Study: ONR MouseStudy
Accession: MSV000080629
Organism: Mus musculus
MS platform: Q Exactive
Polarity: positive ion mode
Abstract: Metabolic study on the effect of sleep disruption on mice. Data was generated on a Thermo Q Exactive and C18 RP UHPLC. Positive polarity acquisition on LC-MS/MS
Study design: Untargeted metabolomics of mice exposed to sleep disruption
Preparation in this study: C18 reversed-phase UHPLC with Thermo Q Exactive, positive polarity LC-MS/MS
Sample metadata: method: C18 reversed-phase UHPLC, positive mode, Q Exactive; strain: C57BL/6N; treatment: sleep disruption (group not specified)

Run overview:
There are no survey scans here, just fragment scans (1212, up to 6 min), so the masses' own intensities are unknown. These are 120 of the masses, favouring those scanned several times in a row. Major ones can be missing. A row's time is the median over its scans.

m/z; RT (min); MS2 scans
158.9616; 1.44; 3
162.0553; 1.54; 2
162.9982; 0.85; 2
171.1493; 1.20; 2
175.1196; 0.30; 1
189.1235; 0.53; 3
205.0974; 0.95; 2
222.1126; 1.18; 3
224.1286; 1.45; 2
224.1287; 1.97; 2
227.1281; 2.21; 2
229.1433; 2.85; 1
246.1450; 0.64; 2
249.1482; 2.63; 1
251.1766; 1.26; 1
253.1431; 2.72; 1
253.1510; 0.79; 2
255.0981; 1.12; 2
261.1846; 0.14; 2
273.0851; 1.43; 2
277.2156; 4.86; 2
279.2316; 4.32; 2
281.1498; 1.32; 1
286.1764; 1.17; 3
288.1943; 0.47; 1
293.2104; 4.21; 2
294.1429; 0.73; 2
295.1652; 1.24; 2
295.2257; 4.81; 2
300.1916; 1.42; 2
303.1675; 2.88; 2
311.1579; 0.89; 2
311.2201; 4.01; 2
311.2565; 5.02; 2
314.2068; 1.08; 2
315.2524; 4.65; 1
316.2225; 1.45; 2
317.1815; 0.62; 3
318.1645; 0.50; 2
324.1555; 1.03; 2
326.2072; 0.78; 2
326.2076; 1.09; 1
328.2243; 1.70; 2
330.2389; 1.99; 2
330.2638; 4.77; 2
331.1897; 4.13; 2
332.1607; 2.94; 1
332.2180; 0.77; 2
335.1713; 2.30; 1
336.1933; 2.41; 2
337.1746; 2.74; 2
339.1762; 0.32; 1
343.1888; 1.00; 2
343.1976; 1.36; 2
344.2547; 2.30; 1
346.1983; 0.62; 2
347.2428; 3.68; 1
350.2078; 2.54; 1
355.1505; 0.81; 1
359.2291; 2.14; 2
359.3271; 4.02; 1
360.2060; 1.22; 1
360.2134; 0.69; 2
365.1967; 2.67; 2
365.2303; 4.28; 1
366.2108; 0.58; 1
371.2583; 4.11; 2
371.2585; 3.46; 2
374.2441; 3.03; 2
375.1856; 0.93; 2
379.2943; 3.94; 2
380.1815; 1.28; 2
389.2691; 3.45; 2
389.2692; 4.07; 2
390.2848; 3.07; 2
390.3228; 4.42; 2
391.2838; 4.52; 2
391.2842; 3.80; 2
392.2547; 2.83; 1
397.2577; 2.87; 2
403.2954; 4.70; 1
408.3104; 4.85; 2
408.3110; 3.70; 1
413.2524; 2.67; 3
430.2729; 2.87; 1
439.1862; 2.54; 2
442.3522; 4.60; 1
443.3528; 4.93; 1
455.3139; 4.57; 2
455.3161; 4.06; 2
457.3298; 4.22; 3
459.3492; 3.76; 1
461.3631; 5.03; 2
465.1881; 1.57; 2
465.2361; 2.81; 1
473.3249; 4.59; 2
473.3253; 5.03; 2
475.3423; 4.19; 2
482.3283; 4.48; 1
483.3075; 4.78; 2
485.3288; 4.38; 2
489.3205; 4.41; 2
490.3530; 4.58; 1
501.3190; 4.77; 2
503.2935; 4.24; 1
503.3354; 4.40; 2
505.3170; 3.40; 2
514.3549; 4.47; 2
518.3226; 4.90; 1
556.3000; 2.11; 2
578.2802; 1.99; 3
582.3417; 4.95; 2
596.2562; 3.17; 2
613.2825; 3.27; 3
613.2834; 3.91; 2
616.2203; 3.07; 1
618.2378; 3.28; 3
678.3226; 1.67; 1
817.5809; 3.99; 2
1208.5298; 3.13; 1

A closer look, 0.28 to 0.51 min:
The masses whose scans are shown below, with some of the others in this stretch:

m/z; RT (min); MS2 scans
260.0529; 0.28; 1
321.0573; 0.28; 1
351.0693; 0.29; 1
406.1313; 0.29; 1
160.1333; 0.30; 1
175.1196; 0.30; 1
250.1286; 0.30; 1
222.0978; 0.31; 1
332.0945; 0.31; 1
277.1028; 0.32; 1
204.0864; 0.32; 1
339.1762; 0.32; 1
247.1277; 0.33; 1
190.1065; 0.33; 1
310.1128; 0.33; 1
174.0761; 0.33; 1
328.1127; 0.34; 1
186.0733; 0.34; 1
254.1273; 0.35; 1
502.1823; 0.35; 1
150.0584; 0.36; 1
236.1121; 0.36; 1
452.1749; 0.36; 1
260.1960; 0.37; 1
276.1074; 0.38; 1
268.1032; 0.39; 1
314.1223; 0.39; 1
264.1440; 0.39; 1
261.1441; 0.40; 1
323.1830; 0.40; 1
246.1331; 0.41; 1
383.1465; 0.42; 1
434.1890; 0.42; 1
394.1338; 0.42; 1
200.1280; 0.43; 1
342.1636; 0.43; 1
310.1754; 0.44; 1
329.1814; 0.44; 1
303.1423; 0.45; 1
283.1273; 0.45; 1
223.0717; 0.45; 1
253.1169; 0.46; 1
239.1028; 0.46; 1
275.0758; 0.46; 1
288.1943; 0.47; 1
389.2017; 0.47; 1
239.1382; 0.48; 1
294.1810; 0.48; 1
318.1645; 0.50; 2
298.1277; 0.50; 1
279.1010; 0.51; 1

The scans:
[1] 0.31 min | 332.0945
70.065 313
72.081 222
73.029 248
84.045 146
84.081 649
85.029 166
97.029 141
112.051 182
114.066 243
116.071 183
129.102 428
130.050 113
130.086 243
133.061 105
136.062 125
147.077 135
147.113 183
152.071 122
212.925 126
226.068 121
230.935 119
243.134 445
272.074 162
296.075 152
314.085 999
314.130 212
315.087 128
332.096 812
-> Likely N-acetylneuraminate, CC(=O)NC1C(O)CC(O)(C(=O)O)OC1C(O)C(O)CO or a close isomer (C11H19NO9, [M+Na]+). Estimated probability 0.80.
Fragment ions:
  70.065: C4H8N+
  72.081: C4H10N+
  73.029: C3H5O2+
  84.045: C4H6NO+
  84.081: C5H10N+
  85.029: C4H5O2+
  97.029: C5H5O2+
  116.071: C5H10NO2+
  130.050: C5H8NO3+
  130.086: C6H12NO2+
  136.062: C4H10NO4+ (C7H9NaO5 lost)
  152.071: C8H10NO2+
  226.068: C8H13NNaO5+ (C3H6O4 lost)
  272.074: C9H15NNaO7+ (C2H4O2 lost)
  314.085: C11H17NNaO8+ (H2O lost)
  332.096: precursor
Candidates for C11H19NO9 [M+Na]+, with the chance of each:
  N-acetylneuraminate, CC(=O)NC1C(O)CC(O)(C(=O)O)OC1C(O)C(O)CO: 30%
  Aceneuramic acid, CC(=O)NC(C(O)CC(=O)C(=O)O)C(O)C(O)C(O)CO: 9%
  CC(=O)NC1C(O)CC(O)(C(=O)O)OC(C(O)CO)C1O: 8%
  CN(C=O)C1C(O)CC(O)(C(=O)O)OC1C(O)C(O)CO: 6%
  CC(=O)NC1C(O)CC(O)(C(=O)O)OC(CO)C(O)C1O: 5%
  not listed: 42%

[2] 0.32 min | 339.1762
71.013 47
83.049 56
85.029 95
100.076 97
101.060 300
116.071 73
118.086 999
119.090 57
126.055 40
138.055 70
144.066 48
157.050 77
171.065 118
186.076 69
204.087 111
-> By mass alone: 118.086 C5H12NO2+, 116.071 C5H10NO2+, 85.029 C4H5O2+. Candidate ion formulas, none certain: C13H27N2O8+, score 0.26. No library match.

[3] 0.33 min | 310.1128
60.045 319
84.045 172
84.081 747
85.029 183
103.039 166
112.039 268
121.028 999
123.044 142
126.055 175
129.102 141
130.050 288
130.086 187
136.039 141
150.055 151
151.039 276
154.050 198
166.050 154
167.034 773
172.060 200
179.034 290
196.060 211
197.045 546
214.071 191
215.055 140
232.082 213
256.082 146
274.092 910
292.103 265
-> Elutes with scan 1, and together they fit one molecule, C11H19NO9, as [M+Na]+ there and [M+H]+ here. [M+H]+ of C11H19NO9; best candidate, uncertain: N-acetylneuraminate, CC(=O)NC1C(O)CC(O)(C(=O)O)OC1C(O)C(O)CO. Estimated probability 0.66. Class: Organooxygen compounds.
Fragment ions:
  60.045: C2H6NO+
  84.045: C4H6NO+
  84.081: C5H10N+
  85.029: C4H5O2+
  103.039: C4H7O3+
  112.039: C5H6NO2+ (C6H14O7 lost)
  121.028: C7H5O2+
  123.044: C7H7O2+
  126.055: C6H8NO2+ (C5H12O7 lost)
  130.050: C5H8NO3+ (C6H12O6 lost)
  130.086: C6H12NO2+ (C5H8O7 lost)
  136.039: C7H6NO2+
  150.055: C8H8NO2+
  151.039: C8H7O3+
  154.050: C7H8NO3+
  166.050: C8H8NO3+
  167.034: C8H7O4+
  172.060: C7H10NO4+ (C4H10O5 lost)
  179.034: C9H7O4+
  196.060: C9H10NO4+
  197.045: C9H9O5+
  214.071: C9H12NO5+
  215.055: C9H11O6+
  232.082: C9H14NO6+ (C2H6O3 lost)
  256.082: C11H14NO6+ (3 H2O lost)
  274.092: C11H16NO7+ (2 H2O lost)
  292.103: C11H18NO8+ (H2O lost)
Candidates for C11H19NO9 [M+H]+, with the chance of each:
  N-acetylneuraminate, CC(=O)NC1C(O)CC(O)(C(=O)O)OC1C(O)C(O)CO: 66%
  Aceneuramic acid, CC(=O)NC(C(O)CC(=O)C(=O)O)C(O)C(O)C(O)CO: 6%
  not listed: 28%

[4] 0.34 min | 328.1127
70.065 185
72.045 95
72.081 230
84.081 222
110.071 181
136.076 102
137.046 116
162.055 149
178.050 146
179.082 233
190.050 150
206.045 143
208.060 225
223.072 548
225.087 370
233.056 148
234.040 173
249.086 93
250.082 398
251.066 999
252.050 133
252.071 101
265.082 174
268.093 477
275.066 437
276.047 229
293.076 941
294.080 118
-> Likely metal adduct ion. Estimated probability 0.56.

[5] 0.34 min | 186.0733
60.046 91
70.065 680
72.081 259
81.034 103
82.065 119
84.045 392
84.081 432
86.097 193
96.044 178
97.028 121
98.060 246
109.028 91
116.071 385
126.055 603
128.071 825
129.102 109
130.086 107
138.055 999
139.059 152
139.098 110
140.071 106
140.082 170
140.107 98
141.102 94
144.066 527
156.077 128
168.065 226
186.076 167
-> By mass alone: 144.066 C6H10NO3+, 116.071 C5H10NO2+, 86.097 C5H12N+, 84.081 C5H10N+, 72.081 C4H10N+, 70.065 C4H8N+, 60.046 C2H6NO+. Possible markers: 86.097 (leucine or isoleucine immonium), 84.081 (lysine or pipecolate immonium), 70.065 (proline immonium). Formula: undetermined. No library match.

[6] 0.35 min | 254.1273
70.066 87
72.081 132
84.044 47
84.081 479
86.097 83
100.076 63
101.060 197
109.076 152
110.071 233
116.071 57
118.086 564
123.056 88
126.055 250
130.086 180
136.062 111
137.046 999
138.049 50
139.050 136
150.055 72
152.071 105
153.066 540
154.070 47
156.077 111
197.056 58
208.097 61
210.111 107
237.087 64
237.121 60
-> By mass alone: 118.086 C5H12NO2+, 116.071 C5H10NO2+, 109.076 C6H9N2+, 86.097 C5H12N+, 84.081 C5H10N+, 72.081 C4H10N+, 70.066 C4H8N+. Possible markers: 84.081 (lysine or pipecolate immonium). Formula: undetermined. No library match.

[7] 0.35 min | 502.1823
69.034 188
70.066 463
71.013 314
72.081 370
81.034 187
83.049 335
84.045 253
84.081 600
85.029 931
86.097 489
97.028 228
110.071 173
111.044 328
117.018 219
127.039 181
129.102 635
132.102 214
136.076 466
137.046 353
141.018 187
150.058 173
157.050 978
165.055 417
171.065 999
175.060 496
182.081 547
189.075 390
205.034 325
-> By mass alone: 86.097 C5H12N+, 85.029 C4H5O2+, 84.081 C5H10N+, 84.045 C4H6NO+, 72.081 C4H10N+, 71.013 C3H3O2+, 70.066 C4H8N+. Possible markers: 86.097 (leucine or isoleucine immonium), 84.081 (lysine or pipecolate immonium), 84.045 (glutamate or glutamine fragment). Formula: undetermined. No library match.

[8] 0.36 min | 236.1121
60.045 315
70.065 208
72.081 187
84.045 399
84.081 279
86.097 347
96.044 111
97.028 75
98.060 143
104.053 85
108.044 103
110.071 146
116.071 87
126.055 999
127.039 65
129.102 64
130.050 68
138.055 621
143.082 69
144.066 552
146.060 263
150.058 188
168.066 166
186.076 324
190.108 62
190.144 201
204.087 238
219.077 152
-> Likely Methyl 2-acetamido-2-deoxy-glucopyranoside, COC1OC(CO)C(O)C(O)C1NC(C)=O or a close isomer (C9H17NO6, [M+H]+). Estimated probability 0.80.
Fragment ions:
  60.045: C2H6NO+ (C7H12O5 lost)
  70.065: C4H8N+ (C5H10O6 lost)
  72.081: C4H10N+ (C5H8O6 lost)
  84.045: C4H6NO+ (C5H12O5 lost)
  84.081: C5H10N+ (C4H8O6 lost)
  86.097: C5H12N+ (C4H6O6 lost)
  96.044: C5H6NO+
  97.028: C5H5O2+
  98.060: C5H8NO+ (C4H10O5 lost)
  108.044: C6H6NO+
  116.071: C5H10NO2+ (C4H8O4 lost)
  126.055: C6H8NO2+
  127.039: C6H7O3+
  130.050: C5H8NO3+ (C4H10O3 lost)
  138.055: C7H8NO2+
  144.066: C6H10NO3+ (C3H8O3 lost)
  146.060: C9H8NO+
  168.066: C8H10NO3+
  186.076: C8H12NO4+
  190.108: C8H16NO4+ (CH2O2 lost)
  204.087: C8H14NO5+ (CH4O lost)
Candidates for C9H17NO6 [M+H]+, with the chance of each:
  Methyl 2-acetamido-2-deoxy-glucopyranoside, COC1OC(CO)C(O)C(O)C1NC(C)=O: 28%
  COC1OC(CO)C(O)C(NC(C)=O)C1O: 4%
  COC1OC(C(O)CO)C(O)C1NC(C)=O: 3%
  not listed: 65%

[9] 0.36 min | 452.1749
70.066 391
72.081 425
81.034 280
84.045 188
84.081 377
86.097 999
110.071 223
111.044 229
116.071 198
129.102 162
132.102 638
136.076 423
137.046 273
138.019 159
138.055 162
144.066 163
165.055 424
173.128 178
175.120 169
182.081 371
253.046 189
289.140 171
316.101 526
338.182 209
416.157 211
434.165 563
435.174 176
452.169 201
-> Best ion formula, uncertain: C18H30NO12+. This scan alone may not settle the call. Estimated probability 0.76.
Fragment ions:
  70.066: C4H8N+
  72.081: C4H10N+
  81.034: C5H5O+
  84.045: C4H6NO+
  84.081: C5H10N+
  86.097: C5H12N+
  111.044: C6H7O2+
  116.071: C5H10NO2+
  132.102: C6H14NO2+
  136.076: C8H10NO+
  138.019: C6H4NO3+
  138.055: C7H8NO2+
  144.066: C6H10NO3+
  165.055: C9H9O3+
  182.081: C9H12NO3+
  338.182: C14H28NO8+ (C4H2O4 lost)
  416.157: C18H26NO10+ (2 H2O lost)
  434.165: C18H28NO11+ (H2O lost)
Candidates for C18H29NO12 [M+H]+, with the chance of each:
  COC1OC(COCC=O)C(O)C(OC2OC(C(=O)O)C(C)C(O)C2O)C1NC(C)=O: 15%
  not listed: 85%

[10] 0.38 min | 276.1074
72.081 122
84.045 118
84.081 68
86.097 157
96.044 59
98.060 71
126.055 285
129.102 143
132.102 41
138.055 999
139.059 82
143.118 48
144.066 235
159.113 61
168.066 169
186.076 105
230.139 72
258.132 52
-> Best ion formula, uncertain: C11H18NO7+. Estimated probability 0.80.
Fragment ions:
  72.081: C4H10N+
  84.045: C4H6NO+ (C7H12O6 lost)
  84.081: C5H10N+ (C6H8O7 lost)
  86.097: C5H12N+ (C6H6O7 lost)
  96.044: C5H6NO+ (C6H12O6 lost)
  98.060: C5H8NO+ (C6H10O6 lost)
  126.055: C6H8NO2+ (C5H10O5 lost)
  132.102: C6H14NO2+ (C5H4O5 lost)
  138.055: C7H8NO2+ (C4H10O5 lost)
  144.066: C6H10NO3+ (C5H8O4 lost)
  168.066: C8H10NO3+ (C3H8O4 lost)
  186.076: C8H12NO4+ (C3H6O3 lost)
Candidates for C11H19NO8 [M+H-H2O]+, with the chance of each:
  N-Acetylmuramic Acid, CC(=O)NC1C(O)OC(CO)C(O)C1OC(C)C(=O)O: 17%
  not listed: 83%

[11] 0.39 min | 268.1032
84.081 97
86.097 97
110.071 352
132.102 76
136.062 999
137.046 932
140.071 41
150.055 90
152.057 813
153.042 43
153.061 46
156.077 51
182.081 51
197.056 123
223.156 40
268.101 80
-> Ion C10H14N5O4+, likely [M+H]+ of C10H13N5O4; structure open. This scan alone may not settle the call. Estimated probability 0.93.
Fragment ions:
  84.081: C5H10N+ (C5H4N4O4 lost)
  110.071: C5H8N3+ (C5H6N2O4 lost)
  136.062: C5H6N5+ (C5H8O4 lost)
  137.046: C5H5N4O+ (C5H9NO3 lost)
  140.071: C7H10NO2+ (C3H4N4O2 lost)
  150.055: C8H8NO2+ (C2H6N4O2 lost)
  152.057: C5H6N5O+ (C5H8O3 lost)
  153.042: C5H5N4O2+ (C5H9NO2 lost)
  156.077: C6H10N3O2+ (C4H4N2O2 lost)
  197.056: C8H9N2O4+ (C2H5N3 lost)
  268.101: precursor
Candidates for C10H13N5O4 [M+H]+, with the chance of each:
  2'-Deoxyguanosine, N=c1nc(O)c2ncn(C3CC(O)C(CO)O3)c2[nH]1: 18%
  Nc1nc(=O)c2ncn(C3OC(CO)CC3O)c2[nH]1: 7%
  O=c1[nH]c(NC2CC(O)C(CO)O2)nc2nc[nH]c12: 6%
  Oxetanocin G, N=c1nc(O)c2ncn(C3OC(CO)C3CO)c2[nH]1: 4%
  not listed: 65%

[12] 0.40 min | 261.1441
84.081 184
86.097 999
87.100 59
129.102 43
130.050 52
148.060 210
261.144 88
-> Leu-Glu, C11H20N2O5, [M+H]+, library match (level 2). SMILES CC(C)CC(N)C(=O)NC(CCC(=O)O)C(=O)O No standard was run, so an isomer is possible. Compound class: Carboxylic acids and derivatives.
Fragment ions:
  84.081: C5H10N+ (C6H11NO5 lost)
  86.097: C5H12N+ (C6H9NO5 lost)
  129.102: C6H13N2O+ (C5H8O4 lost)
  130.050: C5H8NO3+ (C6H13NO2 lost)
  148.060: C5H10NO4+ (C6H11NO lost)
  261.144: precursor

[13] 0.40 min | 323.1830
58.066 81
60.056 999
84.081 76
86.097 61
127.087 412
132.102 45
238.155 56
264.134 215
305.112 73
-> Best ion formula, uncertain: C14H23N6O3+. Estimated probability 0.58.
Fragment ions:
  58.066: C3H8N+
  84.081: C5H10N+
  86.097: C5H12N+
  127.087: C6H11N2O+ (C8H12N4O2 lost)
  132.102: C6H14NO2+ (C8H9N5O lost)
  238.155: C12H20N3O2+ (C2H3N3O lost)
  264.134: C13H18N3O3+ (CH5N3 lost)

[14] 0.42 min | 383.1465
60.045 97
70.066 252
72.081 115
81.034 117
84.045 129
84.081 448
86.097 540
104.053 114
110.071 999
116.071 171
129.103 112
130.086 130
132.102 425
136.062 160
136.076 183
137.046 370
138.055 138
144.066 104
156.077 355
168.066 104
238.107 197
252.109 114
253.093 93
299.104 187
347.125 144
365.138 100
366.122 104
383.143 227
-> Mass differences fit NH3 to 366.122, H2O to 365.138, 2 H2O to 347.125. By mass alone: 144.066 C6H10NO3+, 116.071 C5H10NO2+, 86.097 C5H12N+, 84.081 C5H10N+, 84.045 C4H6NO+, 72.081 C4H10N+, 70.066 C4H8N+, 60.045 C2H6NO+. Possible markers: 86.097 (leucine or isoleucine immonium), 84.081 (lysine or pipecolate immonium), 70.066 (proline immonium). Formula: undetermined. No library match.

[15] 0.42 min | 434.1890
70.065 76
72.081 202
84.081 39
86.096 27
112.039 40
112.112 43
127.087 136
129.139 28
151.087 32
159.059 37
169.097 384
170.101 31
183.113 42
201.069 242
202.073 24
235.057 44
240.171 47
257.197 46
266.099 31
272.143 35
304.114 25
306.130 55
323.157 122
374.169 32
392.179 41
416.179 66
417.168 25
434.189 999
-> Ion C17H32N5O4S2+, likely [M+H]+ of C17H31N5O4S2; structure open. Estimated probability 0.87. Class: Carboxylic acids and derivatives.
Fragment ions:
  70.065: C4H8N+
  72.081: C4H10N+
  84.081: C5H10N+
  86.096: C5H12N+
  112.039: C5H6NO2+
  112.112: C7H14N+
  127.087: C6H11N2O+
  129.139: C7H17N2+
  151.087: C8H11N2O+
  159.059: C6H11N2OS+
  169.097: C8H13N2O2+
  183.113: C9H15N2O2+
  240.171: C12H22N3O2+ (C5H10N2O2S2 lost)
  257.197: C12H25N4O2+ (C5H7NO2S2 lost)
  266.099: C9H20N3O2S2+ (C8H12N2O2 lost)
  272.143: C12H22N3O2S+ (C5H10N2O2S lost)
  304.114: C12H22N3O2S2+ (C5H10N2O2 lost)
  323.157: C12H27N4O2S2+ (C5H5NO2 lost)
  374.169: C15H28N5O2S2+ (C2H4O2 lost)
  392.179: C15H30N5O3S2+ (C2H2O lost)
  416.179: C17H30N5O3S2+ (H2O lost)
  434.189: precursor

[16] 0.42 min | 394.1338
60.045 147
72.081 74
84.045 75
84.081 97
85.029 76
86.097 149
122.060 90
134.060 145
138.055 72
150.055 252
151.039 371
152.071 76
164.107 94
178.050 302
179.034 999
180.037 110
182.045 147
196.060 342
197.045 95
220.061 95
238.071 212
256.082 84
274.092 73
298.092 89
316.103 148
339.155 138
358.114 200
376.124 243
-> Tentatively CC(=O)NC1C(O)CC(O)(C(=O)O)OC1C(OC(C)=O)C(O)COC(C)=O or a related isomer (C15H23NO11, [M+H]+). Estimated probability 0.51.
Fragment ions:
  60.045: C2H6NO+
  72.081: C4H10N+
  84.045: C4H6NO+
  84.081: C5H10N+
  85.029: C4H5O2+
  86.097: C5H12N+
  122.060: C7H8NO+
  134.060: C8H8NO+
  138.055: C7H8NO2+
  150.055: C8H8NO2+
  151.039: C8H7O3+
  152.071: C8H10NO2+
  164.107: C10H14NO+
  178.050: C9H8NO3+
  179.034: C9H7O4+
  182.045: C8H8NO4+
  196.060: C9H10NO4+ (C6H14O7 lost)
  197.045: C9H9O5+ (C6H15NO6 lost)
  256.082: C11H14NO6+ (C4H10O5 lost)
  274.092: C11H16NO7+ (C4H8O4 lost)
  298.092: C13H16NO7+
  316.103: C13H18NO8+ (C2H6O3 lost)
  358.114: C15H20NO9+ (2 H2O lost)
  376.124: C15H22NO10+ (H2O lost)
Candidates for C15H23NO11 [M+H]+, with the chance of each:
  CC(=O)NC1C(O)CC(O)(C(=O)O)OC1C(OC(C)=O)C(O)COC(C)=O: 37%
  CC(=O)NC1C(O)CC(O)(C(=O)O)OC1C(O)C(COC(C)=O)OC(C)=O: 14%
  CC(=O)NC(C(O)CC(=O)C(=O)O)C(O)C(OC(C)=O)C(O)COC(C)=O: 6%
  CC(=O)NC(C(O)CC(=O)C(=O)O)C(O)C(O)C(COC(C)=O)OC(C)=O: 4%
  not listed: 39%

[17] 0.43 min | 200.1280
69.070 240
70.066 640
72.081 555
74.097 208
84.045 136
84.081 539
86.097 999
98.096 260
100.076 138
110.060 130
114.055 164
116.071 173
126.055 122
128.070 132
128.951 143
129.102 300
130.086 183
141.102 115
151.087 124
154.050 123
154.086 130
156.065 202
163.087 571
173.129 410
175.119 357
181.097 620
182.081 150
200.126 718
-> Best ion formula, uncertain: C10H18NO3+. Estimated probability 0.74.
Fragment ions:
  69.070: C5H9+ (C5H9NO3 lost)
  70.066: C4H8N+ (C6H10O3 lost)
  72.081: C4H10N+ (C6H8O3 lost)
  74.097: C4H12N+ (C6H6O3 lost)
  84.045: C4H6NO+ (C6H12O2 lost)
  84.081: C5H10N+ (C5H8O3 lost)
  86.097: C5H12N+ (C5H6O3 lost)
  98.096: C6H12N+ (C4H6O3 lost)
  100.076: C5H10NO+ (C5H8O2 lost)
  110.060: C6H8NO+ (C4H10O2 lost)
  114.055: C5H8NO2+ (C5H10O lost)
  116.071: C5H10NO2+ (C5H8O lost)
  126.055: C6H8NO2+ (C4H10O lost)
  128.070: C6H10NO2+ (C4H8O lost)
  130.086: C6H12NO2+ (C4H6O lost)
  154.086: C8H12NO2+ (C2H6O lost)
  156.065: C7H10NO3+ (C3H8 lost)
  200.126: precursor

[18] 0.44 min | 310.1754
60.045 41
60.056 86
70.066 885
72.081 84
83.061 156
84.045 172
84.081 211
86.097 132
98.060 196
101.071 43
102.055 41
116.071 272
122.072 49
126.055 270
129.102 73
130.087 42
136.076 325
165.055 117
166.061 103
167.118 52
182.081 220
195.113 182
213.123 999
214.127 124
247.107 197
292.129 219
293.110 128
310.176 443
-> Likely Pro-Pro-Pro, O=C(O)C1CCCN1C(=O)C1CCCN1C(=O)C1CCCN1 or a close isomer (C15H23N3O4, [M+H]+). Estimated probability 0.70. Class: Polypeptides.
Fragment ions:
  60.045: C2H6NO+
  70.066: C4H8N+
  72.081: C4H10N+
  83.061: C4H7N2+
  84.045: C4H6NO+
  84.081: C5H10N+
  86.097: C5H12N+
  98.060: C5H8NO+
  101.071: C4H9N2O+
  102.055: C4H8NO2+
  116.071: C5H10NO2+ (C10H14N2O2 lost)
  122.072: C6H8N3+ (C9H16O4 lost)
  126.055: C6H8NO2+ (C9H16N2O2 lost)
  129.102: C6H13N2O+ (C9H11NO3 lost)
  130.087: C6H12NO2+ (C9H12N2O2 lost)
  136.076: C8H10NO+ (C7H14N2O3 lost)
  165.055: C9H9O3+ (C6H15N3O lost)
  166.061: C7H8N3O2+ (C8H16O2 lost)
  167.118: C9H15N2O+ (C6H9NO3 lost)
  182.081: C9H12NO3+ (C6H12N2O lost)
  195.113: C10H15N2O2+ (C5H9NO2 lost)
  213.123: C10H17N2O3+ (C5H7NO lost)
  247.107: C13H15N2O3+
  310.176: precursor

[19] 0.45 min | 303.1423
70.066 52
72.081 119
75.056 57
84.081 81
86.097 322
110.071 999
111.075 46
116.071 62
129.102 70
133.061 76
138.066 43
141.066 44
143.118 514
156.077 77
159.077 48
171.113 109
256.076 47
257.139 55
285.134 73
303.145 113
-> Best ion formula, uncertain: C15H19N4O3+. This scan alone may not settle the call. Estimated probability 0.65.
Fragment ions:
  70.066: C4H8N+
  72.081: C4H10N+
  75.056: C2H7N2O+
  84.081: C5H10N+
  86.097: C5H12N+
  110.071: C5H8N3+ (C10H11NO3 lost)
  116.071: C5H10NO2+ (C10H9N3O lost)
  129.102: C6H13N2O+ (C9H6N2O2 lost)
  133.061: C4H9N2O3+ (C11H10N2 lost)
  138.066: C6H8N3O+ (C9H11NO2 lost)
  141.066: C6H9N2O2+ (C9H10N2O lost)
  143.118: C7H15N2O+ (C8H4N2O2 lost)
  156.077: C6H10N3O2+ (C9H9NO lost)
  159.077: C6H11N2O3+ (C9H8N2 lost)
  171.113: C8H15N2O2+ (C7H4N2O lost)
  257.139: C14H17N4O+ (CH2O2 lost)
  285.134: C15H17N4O2+ (H2O lost)
  303.145: precursor

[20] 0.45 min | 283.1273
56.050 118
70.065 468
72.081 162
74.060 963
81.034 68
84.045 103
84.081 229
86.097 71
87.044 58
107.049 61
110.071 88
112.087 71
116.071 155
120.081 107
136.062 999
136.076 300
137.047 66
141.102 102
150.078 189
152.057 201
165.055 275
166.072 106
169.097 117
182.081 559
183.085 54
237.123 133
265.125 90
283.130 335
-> Comes out with scan 12, and together they fit one molecule, C11H20N2O5, as [M+H]+ there and [M+Na]+ here. Going by this scan only: Best ion formula, uncertain: C13H19N2O5+. This scan alone may not settle the call. Estimated probability 0.62.
Fragment ions:
  56.050: C3H6N+
  70.065: C4H8N+
  72.081: C4H10N+
  74.060: C3H8NO+
  81.034: C5H5O+
  84.045: C4H6NO+ (C9H13NO4 lost)
  84.081: C5H10N+ (C8H9NO5 lost)
  86.097: C5H12N+ (C8H7NO5 lost)
  87.044: C4H7O2+ (C9H12N2O3 lost)
  107.049: C7H7O+ (C6H12N2O4 lost)
  116.071: C5H10NO2+ (C8H9NO3 lost)
  120.081: C8H10N+ (C5H9NO5 lost)
  136.076: C8H10NO+ (C5H9NO4 lost)
  141.102: C7H13N2O+ (C6H6O4 lost)
  165.055: C9H9O3+ (C4H10N2O2 lost)
  166.072: C5H12NO5+ (C8H7N lost)
  169.097: C8H13N2O2+ (C5H6O3 lost)
  182.081: C9H12NO3+ (C4H7NO2 lost)
  237.123: C12H17N2O3+ (CH2O2 lost)
  283.130: precursor
Candidates for C13H18N2O5 [M+H]+, with the chance of each:
  Thr-Tyr, CC(O)C(N)C(=O)NC(Cc1ccc(O)cc1)C(=O)O: 36%
  not listed: 64%

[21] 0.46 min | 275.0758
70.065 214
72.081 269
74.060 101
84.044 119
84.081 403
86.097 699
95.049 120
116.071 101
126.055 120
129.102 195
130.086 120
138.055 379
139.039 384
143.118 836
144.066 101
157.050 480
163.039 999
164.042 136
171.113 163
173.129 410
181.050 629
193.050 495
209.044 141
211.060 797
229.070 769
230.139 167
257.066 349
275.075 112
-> Ion C10H12N4NaO4+, likely [M+Na]+ of C10H12N4O4; structure open. This scan alone may not settle the call. Estimated probability 0.84.
Fragment ions:
  70.065: C4H8N+
  72.081: C4H10N+
  74.060: C3H8NO+
  84.044: C4H6NO+ (C6H6N3NaO3 lost)
  84.081: C5H10N+ (C5H2N3NaO4 lost)
  95.049: C6H7O+ (C4H5N4NaO3 lost)
  116.071: C5H10NO2+ (C5H2N3NaO2 lost)
  126.055: C6H8NO2+ (C4H4N3NaO2 lost)
  138.055: C7H8NO2+ (C3H4N3NaO2 lost)
  139.039: C7H7O3+ (C3H5N4NaO lost)
  144.066: C6H10NO3+ (C4H2N3NaO lost)
  211.060: C9H8N4NaO+ (CH2O2 + H2O lost)
  229.070: C9H10N4NaO2+ (CH2O2 lost)
  257.066: C10H10N4NaO3+ (H2O lost)
  275.075: precursor
Candidates for C10H12N4O4 [M+Na]+, with the chance of each:
  Deoxyinosine, O=c1[nH]cnc2c1ncn2C1CC(O)C(CO)O1: 23%
  not listed: 77%

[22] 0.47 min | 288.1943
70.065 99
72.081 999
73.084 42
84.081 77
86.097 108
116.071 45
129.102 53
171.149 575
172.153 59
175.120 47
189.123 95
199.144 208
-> By mass alone: 86.097 C5H12N+, 84.081 C5H10N+, 72.081 C4H10N+, 70.065 C4H8N+. Formula: undetermined. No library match.

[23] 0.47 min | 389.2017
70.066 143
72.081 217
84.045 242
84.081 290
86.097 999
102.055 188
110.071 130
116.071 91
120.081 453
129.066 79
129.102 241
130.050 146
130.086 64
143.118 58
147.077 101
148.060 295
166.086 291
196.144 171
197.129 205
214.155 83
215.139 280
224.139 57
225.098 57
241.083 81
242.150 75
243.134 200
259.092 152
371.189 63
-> Tentatively Leu-Glu-Gln, CC(C)CC(N)C(=O)NC(CCC(=O)O)C(=O)NC(CCC(N)=O)C(=O)O or a related isomer (C16H28N4O7, [M+H]+). Estimated probability 0.51. Class: Polypeptides.
Fragment ions:
  70.066: C4H8N+
  72.081: C4H10N+
  84.045: C4H6NO+
  84.081: C5H10N+
  86.097: C5H12N+
  102.055: C4H8NO2+
  110.071: C5H8N3+
  116.071: C5H10NO2+
  120.081: C8H10N+
  129.066: C5H9N2O2+
  129.102: C6H13N2O+
  130.050: C5H8NO3+
  130.086: C6H12NO2+
  143.118: C7H15N2O+
  147.077: C5H11N2O3+
  148.060: C5H10NO4+
  166.086: C9H12NO2+
  196.144: C10H18N3O+ (C6H11NO6 lost)
  197.129: C10H17N2O2+ (C6H12N2O5 lost)
  214.155: C10H20N3O2+ (C6H9NO5 lost)
  215.139: C10H19N2O3+ (C6H10N2O4 lost)
  224.139: C11H18N3O2+ (C5H11NO5 lost)
  241.083: C10H13N2O5+ (C6H16N2O2 lost)
  242.150: C11H20N3O3+ (C5H9NO4 lost)
  243.134: C11H19N2O4+ (C5H10N2O3 lost)
  259.092: C10H15N2O6+ (C6H14N2O lost)

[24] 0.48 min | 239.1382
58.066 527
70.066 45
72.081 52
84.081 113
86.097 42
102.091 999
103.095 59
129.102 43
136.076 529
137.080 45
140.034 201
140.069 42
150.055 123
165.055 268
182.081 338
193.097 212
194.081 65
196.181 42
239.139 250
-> The ion is C12H19N2O3+. This scan alone may not settle the call. Estimated probability 0.92.
Fragment ions:
  58.066: C3H8N+ (C9H11NO3 lost)
  70.066: C4H8N+ (C8H11NO3 lost)
  72.081: C4H10N+ (C8H9NO3 lost)
  84.081: C5H10N+ (C7H9NO3 lost)
  86.097: C5H12N+ (C7H7NO3 lost)
  102.091: C5H12NO+ (C7H7NO2 lost)
  129.102: C6H13N2O+ (C6H6O2 lost)
  136.076: C8H10NO+ (C4H9NO2 lost)
  140.034: C6H6NO3+ (C6H13N lost)
  150.055: C8H8NO2+ (C4H11NO lost)
  165.055: C9H9O3+ (C3H10N2 lost)
  182.081: C9H12NO3+ (C3H7N lost)
  193.097: C10H13N2O2+ (C2H6O lost)
  194.081: C10H12NO3+ (C2H7N lost)
  239.139: precursor

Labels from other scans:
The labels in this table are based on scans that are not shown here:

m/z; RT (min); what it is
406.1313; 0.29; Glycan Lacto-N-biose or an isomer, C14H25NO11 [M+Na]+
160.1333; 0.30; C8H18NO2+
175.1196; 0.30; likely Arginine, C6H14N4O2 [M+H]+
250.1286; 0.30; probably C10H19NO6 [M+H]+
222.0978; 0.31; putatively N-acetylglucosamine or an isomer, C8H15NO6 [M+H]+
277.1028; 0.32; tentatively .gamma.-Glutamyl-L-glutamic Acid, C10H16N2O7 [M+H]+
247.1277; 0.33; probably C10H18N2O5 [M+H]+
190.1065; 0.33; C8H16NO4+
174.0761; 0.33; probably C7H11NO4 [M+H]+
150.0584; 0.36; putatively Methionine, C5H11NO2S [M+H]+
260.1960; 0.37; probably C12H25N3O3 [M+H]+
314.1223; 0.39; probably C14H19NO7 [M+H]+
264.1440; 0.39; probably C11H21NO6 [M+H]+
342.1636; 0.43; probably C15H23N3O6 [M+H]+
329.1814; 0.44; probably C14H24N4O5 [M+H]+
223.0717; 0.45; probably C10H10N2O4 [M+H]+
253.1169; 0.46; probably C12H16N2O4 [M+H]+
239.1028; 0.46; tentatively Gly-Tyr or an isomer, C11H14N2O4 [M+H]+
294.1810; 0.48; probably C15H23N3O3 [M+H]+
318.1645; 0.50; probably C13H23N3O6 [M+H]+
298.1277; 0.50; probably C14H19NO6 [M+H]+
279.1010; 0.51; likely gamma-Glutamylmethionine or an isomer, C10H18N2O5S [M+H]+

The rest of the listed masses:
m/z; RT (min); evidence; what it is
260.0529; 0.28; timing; probably [M+K]+ of the molecule that gives 222.0978 (putatively N-acetylglucosamine or an isomer)
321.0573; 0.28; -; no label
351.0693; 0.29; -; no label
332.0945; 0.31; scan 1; likely N-acetylneuraminate or an isomer, C11H19NO9 [M+Na]+
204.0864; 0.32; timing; probably [M+H-H2O]+ of the molecule that gives 222.0978 (putatively N-acetylglucosamine or an isomer)
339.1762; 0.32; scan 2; no label
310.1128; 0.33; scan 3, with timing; probably [M+H]+ of the molecule that gives 332.0945 (likely N-acetylneuraminate or an isomer)
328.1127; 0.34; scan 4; probably a metal adduct ion
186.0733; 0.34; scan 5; no label
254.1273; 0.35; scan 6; no label
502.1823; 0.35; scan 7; no label
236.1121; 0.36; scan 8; likely Methyl 2-acetamido-2-deoxy-glucopyranoside or an isomer, C9H17NO6 [M+H]+
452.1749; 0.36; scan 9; tentatively C18H30NO12+
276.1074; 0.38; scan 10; tentatively C11H18NO7+
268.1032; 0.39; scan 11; probably C10H13N5O4 [M+H]+
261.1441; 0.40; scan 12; putatively Leu-Glu or an isomer, C11H20N2O5 [M+H]+
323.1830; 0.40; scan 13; tentatively C14H23N6O3+
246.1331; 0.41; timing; probably [M+H-H2O]+ of the molecule that gives 264.1440 (C11H21NO6)
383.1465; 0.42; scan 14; no label
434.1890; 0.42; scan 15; probably C17H31N5O4S2 [M+H]+
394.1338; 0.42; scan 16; tentatively CC(=O)NC1C(O)CC(O)(C(=O)O)OC1C(OC(C)=O)C(O)COC(C)=O or an isomer, C15H23NO11 [M+H]+
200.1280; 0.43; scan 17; tentatively C10H18NO3+
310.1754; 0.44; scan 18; likely Pro-Pro-Pro or an isomer, C15H23N3O4 [M+H]+
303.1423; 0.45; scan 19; tentatively C15H19N4O3+
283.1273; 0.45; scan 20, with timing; tentatively C13H19N2O5+, though it may just be [M+Na]+ of the molecule that gives 261.1441 (putatively Leu-Glu or an isomer)
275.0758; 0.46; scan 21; probably C10H12N4O4 [M+Na]+
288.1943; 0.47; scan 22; no label
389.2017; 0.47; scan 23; tentatively Leu-Glu-Gln or an isomer, C16H28N4O7 [M+H]+
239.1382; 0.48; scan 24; probably C12H19N2O3+

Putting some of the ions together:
- At 0.31 min, 3 masses probably come from one molecule, putatively N-acetylglucosamine or an isomer (C8H15NO6): 222.0978 [M+H]+, 260.0529 [M+K]+ and 204.0864 [M+H-H2O]+.
- At 0.31 min, 2 masses probably come from one molecule, likely N-acetylneuraminate or an isomer (C11H19NO9): 332.0945 [M+Na]+ and 310.1128 [M+H]+.
- At 0.39 min, 2 masses probably come from one molecule, C11H21NO6: 264.1440 [M+H]+ and 246.1331 [M+H-H2O]+.